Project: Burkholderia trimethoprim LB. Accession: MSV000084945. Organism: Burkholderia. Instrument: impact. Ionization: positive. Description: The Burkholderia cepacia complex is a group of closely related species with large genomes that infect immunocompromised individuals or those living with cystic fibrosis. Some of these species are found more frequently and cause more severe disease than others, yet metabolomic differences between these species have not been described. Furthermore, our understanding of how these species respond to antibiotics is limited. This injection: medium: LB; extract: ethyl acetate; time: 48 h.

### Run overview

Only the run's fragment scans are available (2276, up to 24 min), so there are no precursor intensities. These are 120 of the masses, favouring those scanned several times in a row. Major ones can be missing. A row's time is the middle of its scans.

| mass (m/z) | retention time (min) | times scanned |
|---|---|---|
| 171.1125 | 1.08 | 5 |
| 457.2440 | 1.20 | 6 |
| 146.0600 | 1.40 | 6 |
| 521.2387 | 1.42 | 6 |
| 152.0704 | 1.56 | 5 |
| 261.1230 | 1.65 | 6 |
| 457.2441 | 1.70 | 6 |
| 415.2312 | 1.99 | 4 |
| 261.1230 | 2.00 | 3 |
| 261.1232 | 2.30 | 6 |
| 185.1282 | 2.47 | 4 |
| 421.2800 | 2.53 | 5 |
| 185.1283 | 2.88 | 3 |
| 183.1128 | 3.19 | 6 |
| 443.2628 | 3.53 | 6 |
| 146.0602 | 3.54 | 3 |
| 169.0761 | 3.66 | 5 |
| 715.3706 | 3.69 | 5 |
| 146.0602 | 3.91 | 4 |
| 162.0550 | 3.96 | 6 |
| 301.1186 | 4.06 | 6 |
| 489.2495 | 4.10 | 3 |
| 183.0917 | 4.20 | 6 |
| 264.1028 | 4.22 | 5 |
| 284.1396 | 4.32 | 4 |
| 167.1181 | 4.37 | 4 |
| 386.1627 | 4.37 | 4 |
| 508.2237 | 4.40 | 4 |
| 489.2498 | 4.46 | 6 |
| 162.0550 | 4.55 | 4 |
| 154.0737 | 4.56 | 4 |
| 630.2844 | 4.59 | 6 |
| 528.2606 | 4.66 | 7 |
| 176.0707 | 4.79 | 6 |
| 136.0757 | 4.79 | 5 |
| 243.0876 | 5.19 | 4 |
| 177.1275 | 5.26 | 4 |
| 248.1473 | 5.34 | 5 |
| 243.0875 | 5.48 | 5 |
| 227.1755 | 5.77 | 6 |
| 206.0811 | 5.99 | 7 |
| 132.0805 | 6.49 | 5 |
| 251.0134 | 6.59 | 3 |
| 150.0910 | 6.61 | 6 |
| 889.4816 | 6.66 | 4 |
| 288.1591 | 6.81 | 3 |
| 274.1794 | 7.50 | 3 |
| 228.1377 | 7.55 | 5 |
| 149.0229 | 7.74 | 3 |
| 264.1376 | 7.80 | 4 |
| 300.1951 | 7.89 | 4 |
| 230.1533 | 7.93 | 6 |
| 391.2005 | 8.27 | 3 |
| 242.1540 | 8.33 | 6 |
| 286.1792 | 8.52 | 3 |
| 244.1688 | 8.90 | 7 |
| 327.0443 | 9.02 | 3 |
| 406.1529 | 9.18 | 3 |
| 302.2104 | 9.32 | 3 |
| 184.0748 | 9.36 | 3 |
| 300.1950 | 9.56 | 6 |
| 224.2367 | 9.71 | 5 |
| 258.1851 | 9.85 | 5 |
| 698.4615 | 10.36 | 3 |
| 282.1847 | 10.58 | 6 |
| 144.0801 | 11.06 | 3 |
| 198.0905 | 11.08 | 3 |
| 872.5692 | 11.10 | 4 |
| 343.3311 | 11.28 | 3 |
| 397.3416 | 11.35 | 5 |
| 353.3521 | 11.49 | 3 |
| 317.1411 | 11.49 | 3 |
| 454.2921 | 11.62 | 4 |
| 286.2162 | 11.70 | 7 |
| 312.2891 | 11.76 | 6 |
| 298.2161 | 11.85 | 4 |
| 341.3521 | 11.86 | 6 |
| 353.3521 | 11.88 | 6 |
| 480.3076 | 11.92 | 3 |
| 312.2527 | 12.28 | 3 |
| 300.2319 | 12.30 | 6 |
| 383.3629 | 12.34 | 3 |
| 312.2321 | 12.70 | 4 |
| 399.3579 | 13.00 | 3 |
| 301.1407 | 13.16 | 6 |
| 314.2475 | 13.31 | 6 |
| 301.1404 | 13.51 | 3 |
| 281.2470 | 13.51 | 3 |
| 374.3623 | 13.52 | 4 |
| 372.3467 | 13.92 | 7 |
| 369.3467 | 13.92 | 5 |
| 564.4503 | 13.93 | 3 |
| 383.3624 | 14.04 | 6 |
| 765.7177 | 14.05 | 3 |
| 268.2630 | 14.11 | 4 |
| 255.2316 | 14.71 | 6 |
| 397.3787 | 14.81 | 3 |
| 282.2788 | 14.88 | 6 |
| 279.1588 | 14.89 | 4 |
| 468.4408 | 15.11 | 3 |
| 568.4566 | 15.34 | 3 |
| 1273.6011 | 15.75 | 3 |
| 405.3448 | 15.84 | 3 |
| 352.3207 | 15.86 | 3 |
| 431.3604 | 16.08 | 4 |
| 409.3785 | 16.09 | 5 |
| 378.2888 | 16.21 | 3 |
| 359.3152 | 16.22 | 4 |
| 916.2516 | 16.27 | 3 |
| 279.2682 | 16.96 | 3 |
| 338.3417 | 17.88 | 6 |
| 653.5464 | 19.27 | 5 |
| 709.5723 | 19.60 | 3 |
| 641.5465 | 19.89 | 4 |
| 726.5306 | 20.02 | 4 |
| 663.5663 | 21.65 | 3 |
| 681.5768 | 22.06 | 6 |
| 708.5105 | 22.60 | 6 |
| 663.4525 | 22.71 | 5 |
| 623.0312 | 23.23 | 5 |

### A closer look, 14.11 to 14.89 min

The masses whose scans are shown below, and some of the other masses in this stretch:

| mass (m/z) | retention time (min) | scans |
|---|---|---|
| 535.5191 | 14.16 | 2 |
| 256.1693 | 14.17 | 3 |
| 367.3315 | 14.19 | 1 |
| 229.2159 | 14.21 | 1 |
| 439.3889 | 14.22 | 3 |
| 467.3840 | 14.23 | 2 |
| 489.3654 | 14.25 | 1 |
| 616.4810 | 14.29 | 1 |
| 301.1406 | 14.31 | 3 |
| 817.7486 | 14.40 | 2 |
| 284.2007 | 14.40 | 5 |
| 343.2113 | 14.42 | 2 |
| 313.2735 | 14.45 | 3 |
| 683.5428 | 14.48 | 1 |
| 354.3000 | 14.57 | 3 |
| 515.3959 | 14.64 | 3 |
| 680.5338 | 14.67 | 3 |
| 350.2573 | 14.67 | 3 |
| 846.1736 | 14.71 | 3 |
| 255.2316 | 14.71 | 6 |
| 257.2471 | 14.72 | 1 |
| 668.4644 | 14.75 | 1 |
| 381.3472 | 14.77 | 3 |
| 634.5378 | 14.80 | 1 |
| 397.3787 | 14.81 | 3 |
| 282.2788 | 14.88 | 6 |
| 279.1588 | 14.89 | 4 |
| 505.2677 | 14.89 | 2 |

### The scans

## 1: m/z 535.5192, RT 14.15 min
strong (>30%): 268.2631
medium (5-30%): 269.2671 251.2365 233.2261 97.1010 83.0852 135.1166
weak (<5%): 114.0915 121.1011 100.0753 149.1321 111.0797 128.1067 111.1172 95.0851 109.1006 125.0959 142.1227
Ion formula C34H67N2O2+; adduct and structure open. Likely class: Fatty Acyls.
Annotated peaks: m/z 83.0852 C6H11+; m/z 97.1010 C7H13+; m/z 135.1166 C10H15+; m/z 233.2261 C17H29+; m/z 251.2365 C17H31O+; m/z 268.2631 C17H34NO+

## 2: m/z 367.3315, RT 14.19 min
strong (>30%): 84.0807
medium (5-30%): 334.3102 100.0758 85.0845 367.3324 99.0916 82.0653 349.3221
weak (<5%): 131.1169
Ion formula C22H43N2O2+; adduct and structure open.
Annotated peaks: m/z 82.0653 C5H8N+; m/z 84.0807 C5H10N+; m/z 99.0916 C5H11N2+; m/z 100.0758 C5H10NO+; m/z 131.1169 C6H15N2O+; m/z 349.3221 C22H41N2O+ loss of H2O; m/z 367.3324 C22H43N2O2+ (precursor)

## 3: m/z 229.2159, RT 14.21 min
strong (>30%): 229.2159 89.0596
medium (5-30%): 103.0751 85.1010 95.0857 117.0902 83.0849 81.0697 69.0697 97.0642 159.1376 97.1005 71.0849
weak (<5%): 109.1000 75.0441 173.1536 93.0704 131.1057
Likely formula C14H28O2 ([M+H]+, ion C14H29O2+). Likely class: Fatty Acyls.
Annotated peaks: m/z 69.0697 C5H9+; m/z 71.0849 C5H11+; m/z 75.0441 C3H7O2+; m/z 81.0697 C6H9+; m/z 83.0849 C6H11+; m/z 85.1010 C6H13+; m/z 93.0704 C7H9+; m/z 95.0857 C7H11+; m/z 97.0642 C6H9O+; m/z 97.1005 C7H13+; m/z 103.0751 C5H11O2+; m/z 117.0902 C6H13O2+; m/z 131.1057 C7H15O2+ loss of C7H14; m/z 159.1376 C9H19O2+ loss of C5H10; m/z 173.1536 C10H21O2+ loss of C4H8; m/z 229.2159 C14H29O2+ (precursor)
Chance of each structure for C14H28O2 [M+H]+: Ethyl dodecanoate, CCCCCCCCCCCC(=O)OCC 0.08; Myristic acid, CCCCCCCCCCCCCC(=O)O 0.07; none of these 0.85

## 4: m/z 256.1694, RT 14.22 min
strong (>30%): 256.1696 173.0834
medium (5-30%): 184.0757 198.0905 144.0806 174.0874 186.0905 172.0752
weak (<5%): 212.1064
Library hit: 2-(2-Heptenyl)-3-methyl-4-quinolinol; C17H21NO; [M+H]+; CCCCC=CCc1[nH]c2ccccc2c(=O)c1C. (Quinolines and derivatives).
Annotated peaks: m/z 144.0806 C10H10N+; m/z 172.0752 C11H10NO+ loss of C6H12; m/z 173.0834 C11H11NO+•; m/z 184.0757 C12H10NO+ loss of C5H12; m/z 186.0905 C12H12NO+ loss of C5H10; m/z 198.0905 C13H12NO+ loss of C4H10; m/z 212.1064 C14H14NO+ loss of C3H8; m/z 256.1696 C17H22NO+ (precursor)

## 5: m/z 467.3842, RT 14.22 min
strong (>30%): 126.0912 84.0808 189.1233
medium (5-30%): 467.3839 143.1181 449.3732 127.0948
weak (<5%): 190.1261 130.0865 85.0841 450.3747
Likely formula C27H50N2O4 ([M+H]+, ion C27H51N2O4+). Likely class: Carboxylic acids and derivatives.
Annotated peaks: m/z 84.0808 C5H10N+; m/z 126.0912 C7H12NO+; m/z 143.1181 C7H15N2O+; m/z 189.1233 C8H17N2O3+; m/z 449.3732 C27H49N2O3+ loss of H2O; m/z 467.3839 C27H51N2O4+ (precursor)

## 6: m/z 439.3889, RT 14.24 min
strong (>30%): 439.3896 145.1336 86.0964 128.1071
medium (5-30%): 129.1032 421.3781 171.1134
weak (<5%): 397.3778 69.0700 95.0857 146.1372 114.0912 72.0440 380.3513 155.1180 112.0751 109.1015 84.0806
Ion formula C26H51N2O3+; adduct and structure open.
Annotated peaks: m/z 69.0700 C5H9+; m/z 72.0440 C3H6NO+; m/z 86.0964 C5H12N+; m/z 95.0857 C7H11+; m/z 114.0912 C6H12NO+; m/z 128.1071 C7H14NO+; m/z 145.1336 C7H17N2O+; m/z 155.1180 C8H15N2O+; m/z 171.1134 C8H15N2O2+; m/z 380.3513 C24H46NO2+ loss of C2H5NO; m/z 397.3778 C24H49N2O2+ loss of C2H2O; m/z 421.3781 C26H49N2O2+ loss of H2O; m/z 439.3896 C26H51N2O3+ (precursor)

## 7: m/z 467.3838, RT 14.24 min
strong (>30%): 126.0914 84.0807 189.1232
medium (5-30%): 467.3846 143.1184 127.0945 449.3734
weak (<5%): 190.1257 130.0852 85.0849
Likely formula C27H50N2O4 ([M+H]+, ion C27H51N2O4+). Likely class: Carboxylic acids and derivatives.
Annotated peaks: m/z 84.0807 C5H10N+; m/z 126.0914 C7H12NO+; m/z 143.1184 C7H15N2O+; m/z 189.1232 C8H17N2O3+; m/z 449.3734 C27H49N2O3+ loss of H2O; m/z 467.3846 C27H51N2O4+ (precursor)

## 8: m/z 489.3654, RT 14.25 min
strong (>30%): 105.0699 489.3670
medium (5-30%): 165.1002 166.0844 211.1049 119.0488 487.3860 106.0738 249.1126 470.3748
Elutes with scan 5, and together they fit one molecule, C27H50N2O4, as [M+H]+ there and [M+Na]+ here. That would make the ion C27H50N2NaO4+.
Annotated peaks: m/z 105.0699 C8H9+; m/z 119.0488 C8H7O+; m/z 165.1002 C7H14N2NaO+; m/z 166.0844 C7H13NNaO2+; m/z 211.1049 C8H16N2NaO3+; m/z 249.1126 C14H17O4+; m/z 489.3670 C27H50N2NaO4+ (precursor)

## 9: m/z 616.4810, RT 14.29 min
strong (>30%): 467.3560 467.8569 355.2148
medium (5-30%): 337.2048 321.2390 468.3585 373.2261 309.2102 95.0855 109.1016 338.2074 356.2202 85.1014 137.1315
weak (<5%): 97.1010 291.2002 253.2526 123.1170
Small ions: 137.1315 C10H17+, 109.1016 C8H13+, 95.0855 C7H11+, 85.1014 C6H13+. No confident formula. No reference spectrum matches.

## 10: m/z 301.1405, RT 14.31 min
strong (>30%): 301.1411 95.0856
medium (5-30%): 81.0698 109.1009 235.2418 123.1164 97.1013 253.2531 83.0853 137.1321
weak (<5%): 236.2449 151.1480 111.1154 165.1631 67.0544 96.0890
Ion formula probably C16H22NaO4+.
Annotated peaks: m/z 67.0544 C5H7+; m/z 81.0698 C6H9+; m/z 83.0853 C6H11+; m/z 95.0856 C7H11+; m/z 97.1013 C7H13+; m/z 109.1009 C8H13+; m/z 123.1164 C9H15+; m/z 137.1321 C10H17+; m/z 151.1480 C11H19+; m/z 165.1631 C12H21+; m/z 301.1411 C16H22NaO4+ (precursor)

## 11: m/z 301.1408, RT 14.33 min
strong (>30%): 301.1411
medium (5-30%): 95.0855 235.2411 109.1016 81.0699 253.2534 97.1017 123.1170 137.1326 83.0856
Ion formula probably C16H22NaO4+.
Annotated peaks: m/z 81.0699 C6H9+; m/z 83.0856 C6H11+; m/z 95.0855 C7H11+; m/z 97.1017 C7H13+; m/z 109.1016 C8H13+; m/z 123.1170 C9H15+; m/z 137.1326 C10H17+; m/z 301.1411 C16H22NaO4+ (precursor)

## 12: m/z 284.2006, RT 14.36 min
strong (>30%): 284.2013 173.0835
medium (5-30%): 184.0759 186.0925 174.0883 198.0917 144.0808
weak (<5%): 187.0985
[M+H]+ of C19H25NO; best candidate, uncertain: 3-methyl-2-[(E)-non-2-enyl]-1H-quinolin-4-one, CCCCCCC=CCc1[nH]c2ccccc2c(=O)c1C. Likely class: Quinolines and derivatives.
Annotated peaks: m/z 144.0808 C10H10N+; m/z 173.0835 C11H11NO+•; m/z 184.0759 C12H10NO+; m/z 198.0917 C13H12NO+ loss of C6H14; m/z 284.2013 C19H26NO+ (precursor)
Chance of each structure for C19H25NO [M+H]+: 3-methyl-2-[(E)-non-2-enyl]-1H-quinolin-4-one, CCCCCCC=CCc1[nH]c2ccccc2c(=O)c1C 0.62; 2-methyl-3-[(Z)-non-2-enyl]-1H-quinolin-4-one, CCCCCCC=CCc1c(C)[nH]c2ccccc2c1=O 0.06; none of these 0.32

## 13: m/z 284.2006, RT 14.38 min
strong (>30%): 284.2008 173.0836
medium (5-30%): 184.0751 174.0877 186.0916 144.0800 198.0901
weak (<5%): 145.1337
[M+H]+ of C19H25NO; best candidate, uncertain: 3-methyl-2-[(E)-non-2-enyl]-1H-quinolin-4-one, CCCCCCC=CCc1[nH]c2ccccc2c(=O)c1C. Likely class: Quinolines and derivatives.
Annotated peaks: m/z 144.0800 C10H10N+; m/z 173.0836 C11H11NO+•; m/z 184.0751 C12H10NO+; m/z 186.0916 C12H12NO+ loss of C7H14; m/z 198.0901 C13H12NO+ loss of C6H14; m/z 284.2008 C19H26NO+ (precursor)
Chance of each structure for C19H25NO [M+H]+: 3-methyl-2-[(E)-non-2-enyl]-1H-quinolin-4-one, CCCCCCC=CCc1[nH]c2ccccc2c(=O)c1C 0.61; 2-methyl-3-[(Z)-non-2-enyl]-1H-quinolin-4-one, CCCCCCC=CCc1c(C)[nH]c2ccccc2c1=O 0.06; none of these 0.33

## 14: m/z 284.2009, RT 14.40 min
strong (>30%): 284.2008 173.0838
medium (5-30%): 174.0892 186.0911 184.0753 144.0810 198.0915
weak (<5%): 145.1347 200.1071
[M+H]+ of C19H25NO; best candidate, uncertain: 3-methyl-2-[(E)-non-2-enyl]-1H-quinolin-4-one, CCCCCCC=CCc1[nH]c2ccccc2c(=O)c1C. Likely class: Quinolines and derivatives.
Annotated peaks: m/z 144.0810 C10H10N+; m/z 173.0838 C11H11NO+•; m/z 184.0753 C12H10NO+; m/z 186.0911 C12H12NO+ loss of C7H14; m/z 198.0915 C13H12NO+ loss of C6H14; m/z 200.1071 C13H14NO+ loss of C6H12; m/z 284.2008 C19H26NO+ (precursor)
Chance of each structure for C19H25NO [M+H]+: 3-methyl-2-[(E)-non-2-enyl]-1H-quinolin-4-one, CCCCCCC=CCc1[nH]c2ccccc2c(=O)c1C 0.61; 2-methyl-3-[(Z)-non-2-enyl]-1H-quinolin-4-one, CCCCCCC=CCc1c(C)[nH]c2ccccc2c1=O 0.06; none of these 0.33

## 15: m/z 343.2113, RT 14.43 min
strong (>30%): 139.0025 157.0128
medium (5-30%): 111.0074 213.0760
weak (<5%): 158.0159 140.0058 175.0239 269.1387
Tentatively tributyl (Z)-prop-1-ene-1,2,3-tricarboxylate, CCCCOC(=O)C=C(CC(=O)OCCCC)C(=O)OCCCC or a related isomer (C18H30O6, [M+H]+). Likely class: Carboxylic acids and derivatives.
Annotated peaks: m/z 111.0074 C5H3O3+; m/z 157.0128 C6H5O5+; m/z 213.0760 C10H13O5+

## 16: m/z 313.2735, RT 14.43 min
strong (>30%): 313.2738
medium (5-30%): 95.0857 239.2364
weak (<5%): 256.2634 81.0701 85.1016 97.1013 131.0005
Ion formula C19H37O3+; adduct and structure open.
Annotated peaks: m/z 81.0701 C6H9+; m/z 85.1016 C6H13+; m/z 95.0857 C7H11+; m/z 97.1013 C7H13+; m/z 239.2364 C16H31O+ loss of C3H6O2; m/z 313.2738 C19H37O3+ (precursor)

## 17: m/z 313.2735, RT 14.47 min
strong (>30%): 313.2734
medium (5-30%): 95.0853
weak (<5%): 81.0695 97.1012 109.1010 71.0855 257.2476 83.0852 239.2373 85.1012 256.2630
Ion formula C19H37O3+; adduct and structure open.
Annotated peaks: m/z 71.0855 C5H11+; m/z 81.0695 C6H9+; m/z 83.0852 C6H11+; m/z 85.1012 C6H13+; m/z 95.0853 C7H11+; m/z 97.1012 C7H13+; m/z 109.1010 C8H13+; m/z 239.2373 C16H31O+ loss of C3H6O2; m/z 257.2476 C16H33O2+ loss of C3H4O; m/z 313.2734 C19H37O3+ (precursor)

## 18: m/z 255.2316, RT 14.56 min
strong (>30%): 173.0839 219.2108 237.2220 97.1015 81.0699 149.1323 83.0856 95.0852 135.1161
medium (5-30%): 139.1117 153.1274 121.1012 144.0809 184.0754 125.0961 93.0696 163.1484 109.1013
Ion formula C16H31O2+; adduct and structure open.
Annotated peaks: m/z 81.0699 C6H9+; m/z 83.0856 C6H11+; m/z 93.0696 C7H9+; m/z 95.0852 C7H11+; m/z 97.1015 C7H13+; m/z 109.1013 C8H13+; m/z 121.1012 C9H13+; m/z 125.0961 C8H13O+; m/z 135.1161 C10H15+; m/z 139.1117 C9H15O+; m/z 153.1274 C10H17O+; m/z 219.2108 C16H27+ loss of 2 H2O; m/z 237.2220 C16H29O+ loss of H2O
Chance of each structure for C16H32O3 [M+H-H2O]+: 16-hydroxypalmitic acid, O=C(O)CCCCCCCCCCCCCCCO 0.15; none of these 0.85

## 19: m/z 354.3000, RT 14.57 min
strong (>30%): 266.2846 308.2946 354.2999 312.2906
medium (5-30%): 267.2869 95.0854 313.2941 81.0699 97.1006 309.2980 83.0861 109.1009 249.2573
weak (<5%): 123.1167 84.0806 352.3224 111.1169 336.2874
Likely formula C21H39NO3 ([M+H]+, ion C21H40NO3+). Likely class: Carboxylic acids and derivatives.
Annotated peaks: m/z 81.0699 C6H9+; m/z 83.0861 C6H11+; m/z 95.0854 C7H11+; m/z 97.1006 C7H13+; m/z 109.1009 C8H13+; m/z 123.1167 C9H15+; m/z 249.2573 C18H33+; m/z 266.2846 C18H36N+ loss of C3H4O3; m/z 308.2946 C20H38NO+ loss of CH2O2; m/z 312.2906 C19H38NO2+ loss of C2H2O; m/z 354.2999 C21H40NO3+ (precursor)
Chance of each structure for C21H39NO3 [M+H]+: CCCCCCCCC=CCCCCCCCC(NC(C)=O)C(=O)O (in silico) 0.16; none of these 0.84

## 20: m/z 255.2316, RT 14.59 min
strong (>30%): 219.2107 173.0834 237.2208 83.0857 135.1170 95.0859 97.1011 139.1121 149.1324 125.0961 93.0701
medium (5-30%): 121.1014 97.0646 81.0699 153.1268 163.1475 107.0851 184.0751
Ion formula C16H31O2+; adduct and structure open.
Annotated peaks: m/z 81.0699 C6H9+; m/z 83.0857 C6H11+; m/z 93.0701 C7H9+; m/z 95.0859 C7H11+; m/z 97.0646 C6H9O+; m/z 97.1011 C7H13+; m/z 107.0851 C8H11+; m/z 121.1014 C9H13+; m/z 125.0961 C8H13O+; m/z 135.1170 C10H15+; m/z 139.1121 C9H15O+; m/z 153.1268 C10H17O+; m/z 219.2107 C16H27+ loss of 2 H2O; m/z 237.2208 C16H29O+ loss of H2O
Chance of each structure: 5-(2-octylcyclopropyl)pentanoic acid, CCCCCCCCC1CC1CCCCC(=O)O as [M+H]+ 0.05; 8-nonyloxocan-2-one, CCCCCCCCCC1CCCCCC(=O)O1 as [M+H]+ 0.03; 16-hydroxypalmitic acid, O=C(O)CCCCCCCCCCCCCCCO as [M+H-H2O]+ 0.03; none of these 0.89

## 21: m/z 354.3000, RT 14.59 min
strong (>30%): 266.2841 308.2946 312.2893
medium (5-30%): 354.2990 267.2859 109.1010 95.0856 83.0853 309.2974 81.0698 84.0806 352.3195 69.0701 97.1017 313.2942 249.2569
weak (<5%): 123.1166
Likely formula C21H39NO3 ([M+H]+, ion C21H40NO3+). Likely class: Carboxylic acids and derivatives.
Annotated peaks: m/z 69.0701 C5H9+; m/z 81.0698 C6H9+; m/z 83.0853 C6H11+; m/z 84.0806 C5H10N+; m/z 95.0856 C7H11+; m/z 97.1017 C7H13+; m/z 109.1010 C8H13+; m/z 123.1166 C9H15+; m/z 249.2569 C18H33+; m/z 266.2841 C18H36N+ loss of C3H4O3; m/z 308.2946 C20H38NO+ loss of CH2O2; m/z 312.2893 C19H38NO2+ loss of C2H2O; m/z 354.2990 C21H40NO3+ (precursor)
Chance of each structure for C21H39NO3 [M+H]+: CCCCCCCCC=CCCCCCCCC(NC(C)=O)C(=O)O (in silico) 0.16; none of these 0.84

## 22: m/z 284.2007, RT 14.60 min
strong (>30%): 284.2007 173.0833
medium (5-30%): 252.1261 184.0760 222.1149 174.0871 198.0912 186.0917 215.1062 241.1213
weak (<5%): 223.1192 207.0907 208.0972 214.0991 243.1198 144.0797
Likely formula C19H25NO ([M+H]+, ion C19H26NO+). Likely class: Quinolines and derivatives.
Annotated peaks: m/z 144.0797 C10H10N+; m/z 173.0833 C11H11NO+•; m/z 184.0760 C12H10NO+; m/z 186.0917 C12H12NO+ loss of C7H14; m/z 198.0912 C13H12NO+ loss of C6H14; m/z 284.2007 C19H26NO+ (precursor)
Chance of each structure for C19H25NO [M+H]+: 3-methyl-2-[(E)-non-2-enyl]-1H-quinolin-4-one, CCCCCCC=CCc1[nH]c2ccccc2c(=O)c1C 0.43; 2-methyl-3-[(E)-non-1-enyl]-1H-quinolin-4-one, CCCCCCCC=Cc1c(C)[nH]c2ccccc2c1=O 0.05; none of these 0.52

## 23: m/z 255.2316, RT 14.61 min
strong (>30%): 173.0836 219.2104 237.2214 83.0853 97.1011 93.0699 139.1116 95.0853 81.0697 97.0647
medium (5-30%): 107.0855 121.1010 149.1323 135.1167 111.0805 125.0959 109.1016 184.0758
Likely formula C16H30O2 ([M+H]+, ion C16H31O2+).
Annotated peaks: m/z 81.0697 C6H9+; m/z 83.0853 C6H11+; m/z 93.0699 C7H9+; m/z 95.0853 C7H11+; m/z 97.0647 C6H9O+; m/z 97.1011 C7H13+; m/z 107.0855 C8H11+; m/z 109.1016 C8H13+; m/z 111.0805 C7H11O+; m/z 121.1010 C9H13+; m/z 125.0959 C8H13O+; m/z 135.1167 C10H15+; m/z 139.1116 C9H15O+; m/z 219.2104 C16H27+ loss of 2 H2O; m/z 237.2214 C16H29O+ loss of H2O

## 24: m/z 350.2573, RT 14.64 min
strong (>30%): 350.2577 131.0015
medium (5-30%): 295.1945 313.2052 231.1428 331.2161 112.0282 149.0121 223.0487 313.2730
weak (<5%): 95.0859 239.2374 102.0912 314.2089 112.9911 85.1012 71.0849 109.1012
Small ions: 109.1012 C8H13+, 95.0859 C7H11+, 85.1012 C6H13+, 71.0849 C5H11+. No confident formula. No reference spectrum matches.

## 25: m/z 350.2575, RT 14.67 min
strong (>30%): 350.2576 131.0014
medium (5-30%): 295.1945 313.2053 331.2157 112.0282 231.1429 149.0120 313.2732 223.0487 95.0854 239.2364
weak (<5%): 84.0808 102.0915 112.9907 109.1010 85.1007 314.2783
Small ions: 109.1010 C8H13+, 102.0915 C5H12NO+, 95.0854 C7H11+, 85.1007 C6H13+, 84.0808 C5H10N+. No confident formula. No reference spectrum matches.

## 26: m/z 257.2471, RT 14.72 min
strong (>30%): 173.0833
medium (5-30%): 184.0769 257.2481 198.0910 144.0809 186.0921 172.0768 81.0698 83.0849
Ion formula probably C16H33O2+.

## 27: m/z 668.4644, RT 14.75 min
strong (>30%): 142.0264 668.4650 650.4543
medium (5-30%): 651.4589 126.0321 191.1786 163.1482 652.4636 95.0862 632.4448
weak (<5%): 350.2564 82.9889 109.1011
Precursor loses H2O to 650.4543. Candidate ion formulas, none certain: C37H67NO7P+ 0.67; C39H67KNO5+ 0.28. The first would be C37H66NO7P as [M+H]+. Assuming C37H67NO7P+: fragment formulas: 650.4543 C37H65NO6P+, 632.4448 C37H63NO5P+, 191.1786 C14H23+, 163.1482 C12H19+, 142.0264 C2H9NO4P+, 126.0321 C2H9NO3P+, 95.0862 C7H11+, 82.9889 H4O3P+. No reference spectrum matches.

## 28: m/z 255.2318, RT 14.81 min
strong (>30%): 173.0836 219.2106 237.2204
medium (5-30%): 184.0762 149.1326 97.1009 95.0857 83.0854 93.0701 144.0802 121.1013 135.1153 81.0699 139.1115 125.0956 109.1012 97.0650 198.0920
Ion formula probably C16H31O2+.
Annotated peaks: m/z 81.0699 C6H9+; m/z 83.0854 C6H11+; m/z 93.0701 C7H9+; m/z 95.0857 C7H11+; m/z 97.0650 C6H9O+; m/z 97.1009 C7H13+; m/z 109.1012 C8H13+; m/z 121.1013 C9H13+; m/z 125.0956 C8H13O+; m/z 139.1115 C9H15O+; m/z 219.2106 C16H27+ loss of 2 H2O; m/z 237.2204 C16H29O+ loss of H2O

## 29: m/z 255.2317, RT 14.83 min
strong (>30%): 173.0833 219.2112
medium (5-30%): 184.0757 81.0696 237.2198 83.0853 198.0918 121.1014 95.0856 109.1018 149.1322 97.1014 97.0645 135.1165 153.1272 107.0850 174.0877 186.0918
Ion formula probably C16H31O2+.
Annotated peaks: m/z 81.0696 C6H9+; m/z 83.0853 C6H11+; m/z 95.0856 C7H11+; m/z 97.0645 C6H9O+; m/z 97.1014 C7H13+; m/z 107.0850 C8H11+; m/z 109.1018 C8H13+; m/z 121.1014 C9H13+; m/z 135.1165 C10H15+; m/z 153.1272 C10H17O+; m/z 219.2112 C16H27+ loss of 2 H2O; m/z 237.2198 C16H29O+ loss of H2O

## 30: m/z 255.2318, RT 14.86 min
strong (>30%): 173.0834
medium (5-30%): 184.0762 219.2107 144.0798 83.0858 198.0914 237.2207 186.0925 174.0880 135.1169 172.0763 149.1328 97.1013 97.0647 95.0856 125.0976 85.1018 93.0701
Likely formula C16H30O2 ([M+H]+, ion C16H31O2+). Much of the strong signal is not assigned to this ion.

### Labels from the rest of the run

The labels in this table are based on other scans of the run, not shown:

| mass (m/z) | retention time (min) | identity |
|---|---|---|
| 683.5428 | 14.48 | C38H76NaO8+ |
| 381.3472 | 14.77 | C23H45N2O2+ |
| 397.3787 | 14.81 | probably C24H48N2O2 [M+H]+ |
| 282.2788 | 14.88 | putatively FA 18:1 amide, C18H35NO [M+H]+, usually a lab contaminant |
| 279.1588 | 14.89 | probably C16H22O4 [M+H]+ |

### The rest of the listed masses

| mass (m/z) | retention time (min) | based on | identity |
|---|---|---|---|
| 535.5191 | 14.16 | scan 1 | C34H67N2O2+ |
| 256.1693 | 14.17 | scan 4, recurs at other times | putatively 2-(2-Heptenyl)-3-methyl-4-quinolinol, C17H21NO [M+H]+ (perhaps background, or a peak's tail) |
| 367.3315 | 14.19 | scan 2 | C22H43N2O2+ |
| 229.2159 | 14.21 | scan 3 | probably C14H28O2 [M+H]+ |
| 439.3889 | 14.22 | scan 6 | C26H51N2O3+ |
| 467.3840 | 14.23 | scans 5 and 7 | probably C27H50N2O4 [M+H]+ |
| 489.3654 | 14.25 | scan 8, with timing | probably [M+Na]+ of the molecule that gives 467.3840 (C27H50N2O4) |
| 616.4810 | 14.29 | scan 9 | not assigned |
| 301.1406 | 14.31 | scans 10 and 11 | tentatively C16H22NaO4+ |
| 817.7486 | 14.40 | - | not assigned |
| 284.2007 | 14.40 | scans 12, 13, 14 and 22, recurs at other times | tentatively 3-methyl-2-[(E)-non-2-enyl]-1H-quinolin-4-one, C19H25NO [M+H]+ (perhaps background, or a peak's tail) |
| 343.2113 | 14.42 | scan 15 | tentatively tributyl (Z)-prop-1-ene-1,2,3-tricarboxylate or an isomer, C18H30O6 [M+H]+, usually a lab contaminant |
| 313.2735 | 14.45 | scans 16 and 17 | C19H37O3+ |
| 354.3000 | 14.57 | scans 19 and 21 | probably C21H39NO3 [M+H]+ |
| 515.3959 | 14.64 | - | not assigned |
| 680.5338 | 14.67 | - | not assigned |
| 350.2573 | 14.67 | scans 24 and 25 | not assigned |
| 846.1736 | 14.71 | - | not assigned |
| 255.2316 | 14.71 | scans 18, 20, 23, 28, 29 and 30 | probably C16H30O2 [M+H]+ |
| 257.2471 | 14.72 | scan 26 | tentatively C16H33O2+ |
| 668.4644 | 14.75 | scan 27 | not assigned |
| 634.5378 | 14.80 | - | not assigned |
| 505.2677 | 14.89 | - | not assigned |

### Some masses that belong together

- At 14.23 min, 2 masses probably come from one molecule, C27H50N2O4: 467.3840 [M+H]+ and 489.3654 [M+Na]+.